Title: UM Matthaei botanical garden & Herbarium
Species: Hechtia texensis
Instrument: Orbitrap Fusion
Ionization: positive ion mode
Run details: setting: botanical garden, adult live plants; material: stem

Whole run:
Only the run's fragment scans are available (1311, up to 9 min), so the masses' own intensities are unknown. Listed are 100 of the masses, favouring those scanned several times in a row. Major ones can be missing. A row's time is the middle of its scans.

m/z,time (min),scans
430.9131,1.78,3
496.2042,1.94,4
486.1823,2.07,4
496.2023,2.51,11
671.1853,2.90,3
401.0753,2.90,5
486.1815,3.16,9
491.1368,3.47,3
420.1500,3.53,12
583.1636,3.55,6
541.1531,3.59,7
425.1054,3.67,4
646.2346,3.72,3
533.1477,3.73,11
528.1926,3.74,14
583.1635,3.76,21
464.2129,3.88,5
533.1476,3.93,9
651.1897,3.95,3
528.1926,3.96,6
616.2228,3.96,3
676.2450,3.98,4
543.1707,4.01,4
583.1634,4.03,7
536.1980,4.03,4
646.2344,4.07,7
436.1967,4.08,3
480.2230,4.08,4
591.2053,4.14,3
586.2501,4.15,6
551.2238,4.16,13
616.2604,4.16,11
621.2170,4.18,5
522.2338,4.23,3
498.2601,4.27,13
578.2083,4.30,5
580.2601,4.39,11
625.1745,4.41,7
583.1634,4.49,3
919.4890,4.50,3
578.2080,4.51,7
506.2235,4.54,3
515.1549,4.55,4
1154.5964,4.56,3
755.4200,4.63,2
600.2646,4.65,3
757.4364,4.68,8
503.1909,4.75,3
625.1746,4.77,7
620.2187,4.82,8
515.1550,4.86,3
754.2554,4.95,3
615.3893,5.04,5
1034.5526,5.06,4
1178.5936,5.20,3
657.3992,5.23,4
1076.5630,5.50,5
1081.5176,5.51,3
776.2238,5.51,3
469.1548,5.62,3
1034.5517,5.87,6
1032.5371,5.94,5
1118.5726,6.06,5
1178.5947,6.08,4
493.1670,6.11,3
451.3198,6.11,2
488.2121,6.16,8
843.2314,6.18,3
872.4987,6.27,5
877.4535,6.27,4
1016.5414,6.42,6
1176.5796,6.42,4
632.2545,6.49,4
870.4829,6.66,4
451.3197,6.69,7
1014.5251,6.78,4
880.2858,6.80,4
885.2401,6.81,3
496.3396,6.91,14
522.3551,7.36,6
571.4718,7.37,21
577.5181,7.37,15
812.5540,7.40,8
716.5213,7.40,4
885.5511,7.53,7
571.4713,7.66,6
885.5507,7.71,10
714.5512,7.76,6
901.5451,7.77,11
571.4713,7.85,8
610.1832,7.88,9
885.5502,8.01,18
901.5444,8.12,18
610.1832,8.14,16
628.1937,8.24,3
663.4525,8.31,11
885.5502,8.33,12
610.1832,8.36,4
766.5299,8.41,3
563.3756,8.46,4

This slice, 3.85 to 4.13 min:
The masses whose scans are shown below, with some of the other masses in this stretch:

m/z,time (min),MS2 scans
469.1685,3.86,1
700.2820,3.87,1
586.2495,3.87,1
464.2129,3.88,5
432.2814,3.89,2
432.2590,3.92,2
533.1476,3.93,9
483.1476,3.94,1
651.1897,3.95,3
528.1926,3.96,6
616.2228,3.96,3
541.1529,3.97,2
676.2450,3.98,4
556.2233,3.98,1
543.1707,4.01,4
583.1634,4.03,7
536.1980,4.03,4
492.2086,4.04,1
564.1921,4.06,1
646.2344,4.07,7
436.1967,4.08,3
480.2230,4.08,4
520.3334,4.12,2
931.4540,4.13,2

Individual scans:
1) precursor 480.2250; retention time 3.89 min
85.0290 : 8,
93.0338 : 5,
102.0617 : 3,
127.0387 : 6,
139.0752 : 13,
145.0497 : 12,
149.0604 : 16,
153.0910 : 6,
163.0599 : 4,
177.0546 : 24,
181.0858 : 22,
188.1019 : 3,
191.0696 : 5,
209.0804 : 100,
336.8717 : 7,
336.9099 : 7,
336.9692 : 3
C24H34NO9+; most likely C24H30O9 as [M+NH4]+. No structure assigned.
Assigned peaks:
  m/z 85.0290 C4H5O2+
  m/z 93.0338 C6H5O+
  m/z 127.0387 C6H7O3+
  m/z 139.0752 C8H11O2+
  m/z 145.0497 C6H9O4+
  m/z 149.0604 C9H9O2+
  m/z 153.0910 C9H13O2+
  m/z 163.0599 C6H11O5+
  m/z 177.0546 C10H9O3+
  m/z 181.0858 C10H13O3+
  m/z 191.0696 C11H11O3+
  m/z 209.0804 C11H13O4+

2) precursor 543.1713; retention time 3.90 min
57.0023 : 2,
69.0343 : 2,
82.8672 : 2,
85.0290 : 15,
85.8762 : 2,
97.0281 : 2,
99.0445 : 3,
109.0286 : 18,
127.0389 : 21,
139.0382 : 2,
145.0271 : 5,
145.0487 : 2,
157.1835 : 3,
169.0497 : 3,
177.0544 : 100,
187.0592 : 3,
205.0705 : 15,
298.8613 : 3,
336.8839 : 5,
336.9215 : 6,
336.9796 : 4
The ion is C24H31O14+.
Assigned peaks:
  m/z 85.0290 C4H5O2+
  m/z 109.0286 C6H5O2+
  m/z 127.0389 C6H7O3+
  m/z 177.0544 C10H9O3+
  m/z 205.0705 C8H13O6+

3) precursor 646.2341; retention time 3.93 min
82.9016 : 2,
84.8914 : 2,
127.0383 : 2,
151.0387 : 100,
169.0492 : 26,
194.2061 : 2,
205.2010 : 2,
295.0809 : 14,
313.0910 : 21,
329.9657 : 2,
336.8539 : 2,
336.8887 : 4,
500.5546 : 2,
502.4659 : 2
C28H40NO16+; most likely C28H36O16 as [M+NH4]+. No structure assigned. Class: Tannins.
Assigned peaks:
  m/z 151.0387 C8H7O3+
  m/z 169.0492 C8H9O4+
  m/z 295.0809 C14H15O7+
  m/z 313.0910 C14H17O8+

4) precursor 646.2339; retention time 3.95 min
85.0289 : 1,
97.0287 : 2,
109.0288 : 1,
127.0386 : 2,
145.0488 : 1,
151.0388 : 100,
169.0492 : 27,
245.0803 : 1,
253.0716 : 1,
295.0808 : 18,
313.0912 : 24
C28H40NO16+; most likely C28H36O16 as [M+NH4]+. No structure assigned. Class: Tannins.
Assigned peaks:
  m/z 151.0388 C8H7O3+
  m/z 169.0492 C8H9O4+
  m/z 295.0808 C14H15O7+
  m/z 313.0912 C14H17O8+

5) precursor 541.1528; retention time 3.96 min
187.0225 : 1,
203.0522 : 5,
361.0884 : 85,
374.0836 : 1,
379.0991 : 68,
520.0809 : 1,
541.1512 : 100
Likely Sibiricose A5, COc1cc(C=CC(=O)OC2C(O)C(CO)OC2(CO)OC2OC(CO)C(O)C(O)C2O)ccc1O or a close isomer (C22H30O14, [M+Na]+). Class: Cinnamic acids and derivatives.
Assigned peaks:
  m/z 203.0522 C6H12NaO6+
  m/z 361.0884 C16H18NaO8+
  m/z 379.0991 C16H20NaO9+
  m/z 541.1512 C22H30NaO14+ precursor
Chance of each structure for C22H30O14 [M+Na]+:
  Sibiricose A5, COc1cc(C=CC(=O)OC2C(O)C(CO)OC2(CO)OC2OC(CO)C(O)C(O)C2O)ccc1O 8%
  COc1cc(C=CC(=O)OCC2OC(CO)(OC3OC(CO)C(O)C(O)C3O)C(O)C2O)ccc1O 4%
  other 88%

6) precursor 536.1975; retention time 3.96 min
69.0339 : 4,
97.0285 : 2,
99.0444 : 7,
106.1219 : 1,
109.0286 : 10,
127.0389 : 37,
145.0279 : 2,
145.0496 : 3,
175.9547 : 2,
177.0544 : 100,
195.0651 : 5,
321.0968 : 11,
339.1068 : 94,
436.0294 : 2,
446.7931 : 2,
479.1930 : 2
Comes out with scan 5, and together they fit one molecule, C22H30O14, as [M+Na]+ there and [M+NH4]+ here. So this ion is probably C22H34NO14+.
Assigned peaks:
  m/z 69.0339 C4H5O+
  m/z 97.0285 C5H5O2+
  m/z 99.0444 C5H7O2+
  m/z 109.0286 C6H5O2+
  m/z 127.0389 C6H7O3+
  m/z 145.0496 C6H9O4+
  m/z 177.0544 C10H9O3+
  m/z 195.0651 C10H11O4+
  m/z 339.1068 C16H19O8+

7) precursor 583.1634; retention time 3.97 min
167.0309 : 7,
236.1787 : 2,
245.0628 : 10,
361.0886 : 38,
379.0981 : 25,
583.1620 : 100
[M+Na]+ of C24H32O15; a weak lead is COc1cc(C=CC(=O)OC2C(O)C(CO)OC2(CO)OC2OC(COC(C)=O)C(O)C(O)C2O)ccc1O or something close to it. Class: Cinnamic acids and derivatives.
Assigned peaks:
  m/z 167.0309 C6H8NaO4+
  m/z 245.0628 C8H14NaO7+
  m/z 361.0886 C16H18NaO8+
  m/z 583.1620 C24H32NaO15+ precursor
Chance of each structure for C24H32O15 [M+Na]+:
  COc1cc(C=CC(=O)OC2C(O)C(CO)OC2(CO)OC2OC(COC(C)=O)C(O)C(O)C2O)ccc1O 18%
  COc1cc(C=CC(=O)OCC2OC(CO)(OC3OC(COC(C)=O)C(O)C(O)C3O)C(O)C2O)ccc1O 9%
  COc1cc(C=CC(=O)OC2C(O)C(CO)OC2(CO)OC2OC(CO)C(O)C(O)C2OC(C)=O)ccc1O (in silico) 6%
  other 67%

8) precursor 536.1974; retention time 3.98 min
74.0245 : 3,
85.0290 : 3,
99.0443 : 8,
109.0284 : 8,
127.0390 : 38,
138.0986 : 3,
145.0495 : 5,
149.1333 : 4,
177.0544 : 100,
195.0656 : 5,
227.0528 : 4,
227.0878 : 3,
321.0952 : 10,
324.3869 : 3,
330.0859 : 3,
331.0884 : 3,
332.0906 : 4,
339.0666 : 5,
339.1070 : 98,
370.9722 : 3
Elutes with scan 5, and the two masses fit one molecule, C22H30O14, as [M+Na]+ there and [M+NH4]+ here. The ion is then C22H34NO14+.
Assigned peaks:
  m/z 85.0290 C4H5O2+
  m/z 99.0443 C5H7O2+
  m/z 109.0284 C6H5O2+
  m/z 127.0390 C6H7O3+
  m/z 145.0495 C6H9O4+
  m/z 177.0544 C10H9O3+
  m/z 195.0656 C10H11O4+
  m/z 339.1070 C16H19O8+

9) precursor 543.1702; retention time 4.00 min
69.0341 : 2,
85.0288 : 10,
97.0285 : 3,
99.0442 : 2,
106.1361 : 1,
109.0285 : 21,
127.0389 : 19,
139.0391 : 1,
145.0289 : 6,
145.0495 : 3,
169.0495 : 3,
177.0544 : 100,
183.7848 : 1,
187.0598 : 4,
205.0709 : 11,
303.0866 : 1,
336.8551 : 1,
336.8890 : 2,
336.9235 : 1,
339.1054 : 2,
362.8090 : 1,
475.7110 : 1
The ion is C24H31O14+.
Assigned peaks:
  m/z 85.0288 C4H5O2+
  m/z 109.0285 C6H5O2+
  m/z 127.0389 C6H7O3+
  m/z 145.0289 C9H5O2+
  m/z 177.0544 C10H9O3+
  m/z 205.0709 C8H13O6+

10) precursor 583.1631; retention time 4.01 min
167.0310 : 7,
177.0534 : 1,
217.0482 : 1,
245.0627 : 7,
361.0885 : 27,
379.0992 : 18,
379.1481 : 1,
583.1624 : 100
[M+Na]+ of C24H32O15; a weak lead is COc1cc(C=CC(=O)OC2C(O)C(CO)OC2(CO)OC2OC(COC(C)=O)C(O)C(O)C2O)ccc1O or something close to it. Class: Cinnamic acids and derivatives.
Assigned peaks:
  m/z 167.0310 C6H8NaO4+
  m/z 245.0627 C8H14NaO7+
  m/z 361.0885 C16H18NaO8+
  m/z 379.0992 C16H20NaO9+
  m/z 583.1624 C24H32NaO15+ precursor
Chance of each structure for C24H32O15 [M+Na]+:
  COc1cc(C=CC(=O)OC2C(O)C(CO)OC2(CO)OC2OC(COC(C)=O)C(O)C(O)C2O)ccc1O 18%
  COc1cc(C=CC(=O)OCC2OC(CO)(OC3OC(COC(C)=O)C(O)C(O)C3O)C(O)C2O)ccc1O 9%
  COc1cc(C=CC(=O)OC2C(O)C(CO)OC2(CO)OC2OC(CO)C(O)C(O)C2OC(C)=O)ccc1O (in silico) 6%
  other 67%

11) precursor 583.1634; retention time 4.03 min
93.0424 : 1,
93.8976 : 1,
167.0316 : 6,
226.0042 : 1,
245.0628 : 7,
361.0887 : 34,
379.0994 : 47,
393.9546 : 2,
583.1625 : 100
[M+Na]+ of C24H32O15; a weak lead is COc1cc(C=CC(=O)OC2C(O)C(CO)OC2(CO)OC2OC(COC(C)=O)C(O)C(O)C2O)ccc1O or something close to it. Class: Cinnamic acids and derivatives.
Assigned peaks:
  m/z 167.0316 C6H8NaO4+
  m/z 245.0628 C8H14NaO7+
  m/z 361.0887 C16H18NaO8+
  m/z 379.0994 C16H20NaO9+
  m/z 583.1625 C24H32NaO15+ precursor
Chance of each structure for C24H32O15 [M+Na]+:
  COc1cc(C=CC(=O)OC2C(O)C(CO)OC2(CO)OC2OC(COC(C)=O)C(O)C(O)C2O)ccc1O 18%
  COc1cc(C=CC(=O)OCC2OC(CO)(OC3OC(COC(C)=O)C(O)C(O)C3O)C(O)C2O)ccc1O 9%
  COc1cc(C=CC(=O)OC2C(O)C(CO)OC2(CO)OC2OC(CO)C(O)C(O)C2OC(C)=O)ccc1O (in silico) 6%
  other 67%

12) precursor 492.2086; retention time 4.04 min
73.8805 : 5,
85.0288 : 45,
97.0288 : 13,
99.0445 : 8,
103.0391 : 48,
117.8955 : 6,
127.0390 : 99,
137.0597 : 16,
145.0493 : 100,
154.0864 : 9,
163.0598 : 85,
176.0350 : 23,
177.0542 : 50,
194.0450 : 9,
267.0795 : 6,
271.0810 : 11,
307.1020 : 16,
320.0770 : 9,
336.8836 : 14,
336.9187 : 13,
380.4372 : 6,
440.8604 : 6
The ion is C21H34NO12+.
Assigned peaks:
  m/z 85.0288 C4H5O2+
  m/z 97.0288 C5H5O2+
  m/z 99.0445 C5H7O2+
  m/z 103.0391 C4H7O3+
  m/z 127.0390 C6H7O3+
  m/z 137.0597 C8H9O2+
  m/z 145.0493 C6H9O4+
  m/z 154.0864 C8H12NO2+
  m/z 163.0598 C6H11O5+
  m/z 176.0350 C9H6NO3+
  m/z 177.0542 C10H9O3+
  m/z 194.0450 C9H8NO4+
  m/z 267.0795 C20H11O+
  m/z 271.0810 C12H15O7+
  m/z 307.1020 C12H19O9+

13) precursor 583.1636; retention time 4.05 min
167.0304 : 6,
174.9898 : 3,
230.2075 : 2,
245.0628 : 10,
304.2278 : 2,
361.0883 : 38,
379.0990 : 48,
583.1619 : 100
[M+Na]+ of C24H32O15; a weak lead is COc1cc(C=CC(=O)OC2C(O)C(CO)OC2(CO)OC2OC(COC(C)=O)C(O)C(O)C2O)ccc1O or something close to it. Class: Cinnamic acids and derivatives.
Assigned peaks:
  m/z 245.0628 C8H14NaO7+
  m/z 361.0883 C16H18NaO8+
  m/z 379.0990 C16H20NaO9+
  m/z 583.1619 C24H32NaO15+ precursor
Chance of each structure for C24H32O15 [M+Na]+:
  COc1cc(C=CC(=O)OC2C(O)C(CO)OC2(CO)OC2OC(COC(C)=O)C(O)C(O)C2O)ccc1O 18%
  COc1cc(C=CC(=O)OCC2OC(CO)(OC3OC(COC(C)=O)C(O)C(O)C3O)C(O)C2O)ccc1O 9%
  COc1cc(C=CC(=O)OC2C(O)C(CO)OC2(CO)OC2OC(CO)C(O)C(O)C2OC(C)=O)ccc1O (in silico) 6%
  other 67%

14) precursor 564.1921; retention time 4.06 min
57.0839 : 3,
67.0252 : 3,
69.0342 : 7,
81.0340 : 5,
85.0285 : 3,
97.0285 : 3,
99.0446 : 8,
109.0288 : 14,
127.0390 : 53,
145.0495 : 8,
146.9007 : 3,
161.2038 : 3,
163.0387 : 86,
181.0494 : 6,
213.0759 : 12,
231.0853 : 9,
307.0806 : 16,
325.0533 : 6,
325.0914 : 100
C23H34NO15+; most likely C23H30O15 as [M+NH4]+. No structure assigned. Class: Cinnamic acids and derivatives.
Assigned peaks:
  m/z 69.0342 C4H5O+
  m/z 81.0340 C5H5O+
  m/z 99.0446 C5H7O2+
  m/z 109.0288 C6H5O2+
  m/z 127.0390 C6H7O3+
  m/z 145.0495 C6H9O4+
  m/z 163.0387 C9H7O3+
  m/z 181.0494 C9H9O4+
  m/z 213.0759 C10H13O5+
  m/z 231.0853 C10H15O6+
  m/z 307.0806 C15H15O7+
  m/z 325.0914 C15H17O8+

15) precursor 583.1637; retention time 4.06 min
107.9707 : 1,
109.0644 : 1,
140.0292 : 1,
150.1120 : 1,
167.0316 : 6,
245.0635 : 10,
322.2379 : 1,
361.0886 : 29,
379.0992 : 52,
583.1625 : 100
[M+Na]+ of C24H32O15; a weak lead is COc1cc(C=CC(=O)OC2C(O)C(CO)OC2(CO)OC2OC(COC(C)=O)C(O)C(O)C2O)ccc1O or something close to it. Class: Cinnamic acids and derivatives.
Assigned peaks:
  m/z 167.0316 C6H8NaO4+
  m/z 245.0635 C8H14NaO7+
  m/z 361.0886 C16H18NaO8+
  m/z 379.0992 C16H20NaO9+
  m/z 583.1625 C24H32NaO15+ precursor
Chance of each structure for C24H32O15 [M+Na]+:
  COc1cc(C=CC(=O)OC2C(O)C(CO)OC2(CO)OC2OC(COC(C)=O)C(O)C(O)C2O)ccc1O 18%
  COc1cc(C=CC(=O)OCC2OC(CO)(OC3OC(COC(C)=O)C(O)C(O)C3O)C(O)C2O)ccc1O 9%
  COc1cc(C=CC(=O)OC2C(O)C(CO)OC2(CO)OC2OC(CO)C(O)C(O)C2OC(C)=O)ccc1O (in silico) 6%
  other 67%

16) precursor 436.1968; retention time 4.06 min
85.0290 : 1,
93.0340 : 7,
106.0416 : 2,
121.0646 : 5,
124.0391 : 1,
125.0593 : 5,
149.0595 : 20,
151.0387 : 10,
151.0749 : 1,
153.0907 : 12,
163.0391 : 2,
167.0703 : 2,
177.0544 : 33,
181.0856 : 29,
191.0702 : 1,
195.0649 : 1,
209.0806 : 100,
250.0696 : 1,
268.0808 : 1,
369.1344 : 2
C22H30NO8+; most likely C22H26O8 as [M+NH4]+. No structure assigned.
Assigned peaks:
  m/z 93.0340 C6H5O+
  m/z 121.0646 C8H9O+
  m/z 125.0593 C7H9O2+
  m/z 149.0595 C9H9O2+
  m/z 151.0387 C8H7O3+
  m/z 153.0907 C9H13O2+
  m/z 177.0544 C10H9O3+
  m/z 181.0856 C10H13O3+
  m/z 209.0806 C11H13O4+

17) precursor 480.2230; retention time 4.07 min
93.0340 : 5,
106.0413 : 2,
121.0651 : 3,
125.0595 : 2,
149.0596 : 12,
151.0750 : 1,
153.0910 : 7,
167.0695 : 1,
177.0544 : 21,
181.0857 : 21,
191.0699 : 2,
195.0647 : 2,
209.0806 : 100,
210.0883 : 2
C24H34NO9+; most likely C24H30O9 as [M+NH4]+. No structure assigned.
Assigned peaks:
  m/z 93.0340 C6H5O+
  m/z 149.0596 C9H9O2+
  m/z 153.0910 C9H13O2+
  m/z 177.0544 C10H9O3+
  m/z 181.0857 C10H13O3+
  m/z 209.0806 C11H13O4+

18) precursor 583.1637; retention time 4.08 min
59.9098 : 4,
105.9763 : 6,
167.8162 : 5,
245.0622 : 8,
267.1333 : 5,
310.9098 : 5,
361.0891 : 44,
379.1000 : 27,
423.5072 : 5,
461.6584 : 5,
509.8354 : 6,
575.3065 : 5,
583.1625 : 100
Tentative composition C24H32NaO15+. A better scan would help confirm this.
Assigned peaks:
  m/z 245.0622 C8H14NaO7+
  m/z 361.0891 C16H18NaO8+
  m/z 379.1000 C16H20NaO9+
  m/z 583.1625 C24H32NaO15+ precursor
Chance of each structure for C24H32O15 [M+Na]+:
  COc1cc(C=CC(=O)OC2C(O)C(CO)OC2(CO)OC2OC(COC(C)=O)C(O)C(O)C2O)ccc1O 11%
  COc1cc(C=CC(=O)OCC2OC(CO)(OC3OC(COC(C)=O)C(O)C(O)C3O)C(O)C2O)ccc1O 5%
  COc1cc(C=CC(=O)OC2C(O)C(CO)OC2(COC(C)=O)OC2OC(CO)C(O)C(O)C2O)ccc1O 4%
  other 80%

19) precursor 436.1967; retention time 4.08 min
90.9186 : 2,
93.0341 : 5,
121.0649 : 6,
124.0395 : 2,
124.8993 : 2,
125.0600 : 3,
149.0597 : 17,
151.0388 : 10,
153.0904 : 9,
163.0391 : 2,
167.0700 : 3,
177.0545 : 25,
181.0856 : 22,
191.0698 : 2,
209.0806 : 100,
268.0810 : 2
C22H30NO8+; most likely C22H26O8 as [M+NH4]+. No structure assigned.
Assigned peaks:
  m/z 93.0341 C6H5O+
  m/z 121.0649 C8H9O+
  m/z 149.0597 C9H9O2+
  m/z 151.0388 C8H7O3+
  m/z 153.0904 C9H13O2+
  m/z 177.0545 C10H9O3+
  m/z 181.0856 C10H13O3+
  m/z 209.0806 C11H13O4+

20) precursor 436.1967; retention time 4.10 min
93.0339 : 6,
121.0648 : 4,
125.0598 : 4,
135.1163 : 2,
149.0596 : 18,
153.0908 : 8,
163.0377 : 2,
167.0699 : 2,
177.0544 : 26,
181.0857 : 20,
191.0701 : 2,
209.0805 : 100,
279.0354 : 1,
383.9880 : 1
C22H30NO8+; most likely C22H26O8 as [M+NH4]+. No structure assigned.
Assigned peaks:
  m/z 93.0339 C6H5O+
  m/z 121.0648 C8H9O+
  m/z 125.0598 C7H9O2+
  m/z 149.0596 C9H9O2+
  m/z 153.0908 C9H13O2+
  m/z 177.0544 C10H9O3+
  m/z 181.0857 C10H13O3+
  m/z 209.0805 C11H13O4+

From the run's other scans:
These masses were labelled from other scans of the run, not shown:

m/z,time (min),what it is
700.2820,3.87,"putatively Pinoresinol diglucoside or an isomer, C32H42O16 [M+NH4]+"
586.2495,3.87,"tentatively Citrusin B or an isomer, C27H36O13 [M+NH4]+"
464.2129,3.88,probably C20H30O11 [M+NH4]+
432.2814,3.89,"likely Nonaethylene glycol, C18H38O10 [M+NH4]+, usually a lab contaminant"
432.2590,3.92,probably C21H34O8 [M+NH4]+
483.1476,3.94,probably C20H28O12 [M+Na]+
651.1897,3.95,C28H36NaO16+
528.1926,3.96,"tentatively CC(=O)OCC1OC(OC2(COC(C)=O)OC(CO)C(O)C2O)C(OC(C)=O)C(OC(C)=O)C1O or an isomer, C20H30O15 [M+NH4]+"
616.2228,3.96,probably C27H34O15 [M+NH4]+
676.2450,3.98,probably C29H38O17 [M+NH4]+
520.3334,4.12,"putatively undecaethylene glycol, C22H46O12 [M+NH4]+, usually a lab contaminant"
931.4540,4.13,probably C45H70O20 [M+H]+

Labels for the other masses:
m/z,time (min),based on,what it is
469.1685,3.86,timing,probably [M+Na]+ of the molecule that gives 464.2129 (C20H30O11)
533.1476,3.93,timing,probably [M+Na]+ of the molecule that gives 528.1926 (C20H30O15)
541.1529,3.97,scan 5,"likely Sibiricose A5 or an isomer, C22H30O14 [M+Na]+"
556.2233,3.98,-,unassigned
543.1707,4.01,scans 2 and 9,C24H31O14+
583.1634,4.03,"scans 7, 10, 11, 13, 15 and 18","tentatively COc1cc(C=CC(=O)OC2C(O)C(CO)OC2(CO)OC2OC(COC(C)=O)C(O)C(O)C2O)ccc1O or an isomer, C24H32O15 [M+Na]+"
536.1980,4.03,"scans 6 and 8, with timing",probably [M+NH4]+ of the molecule that gives 541.1529 (likely Sibiricose A5 or an isomer)
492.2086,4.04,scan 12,C21H34NO12+
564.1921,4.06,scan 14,probably C23H30O15 [M+NH4]+
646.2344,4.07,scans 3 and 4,probably C28H36O16 [M+NH4]+
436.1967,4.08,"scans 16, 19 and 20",probably C22H26O8 [M+NH4]+
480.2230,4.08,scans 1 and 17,probably C24H30O9 [M+NH4]+

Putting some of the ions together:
- At 3.88 min, 2 masses probably come from one molecule, C20H30O11: 464.2129 [M+NH4]+ and 469.1685 [M+Na]+.
- At 3.96 min, 2 masses probably come from one molecule, tentatively CC(=O)OCC1OC(OC2(COC(C)=O)OC(CO)C(O)C2O)C(OC(C)=O)C(OC(C)=O)C1O or an isomer (C20H30O15): 528.1926 [M+NH4]+ and 533.1476 [M+Na]+.
- At 3.97 min, 2 masses probably come from one molecule, likely Sibiricose A5 or an isomer (C22H30O14): 541.1529 [M+Na]+ and 536.1980 [M+NH4]+.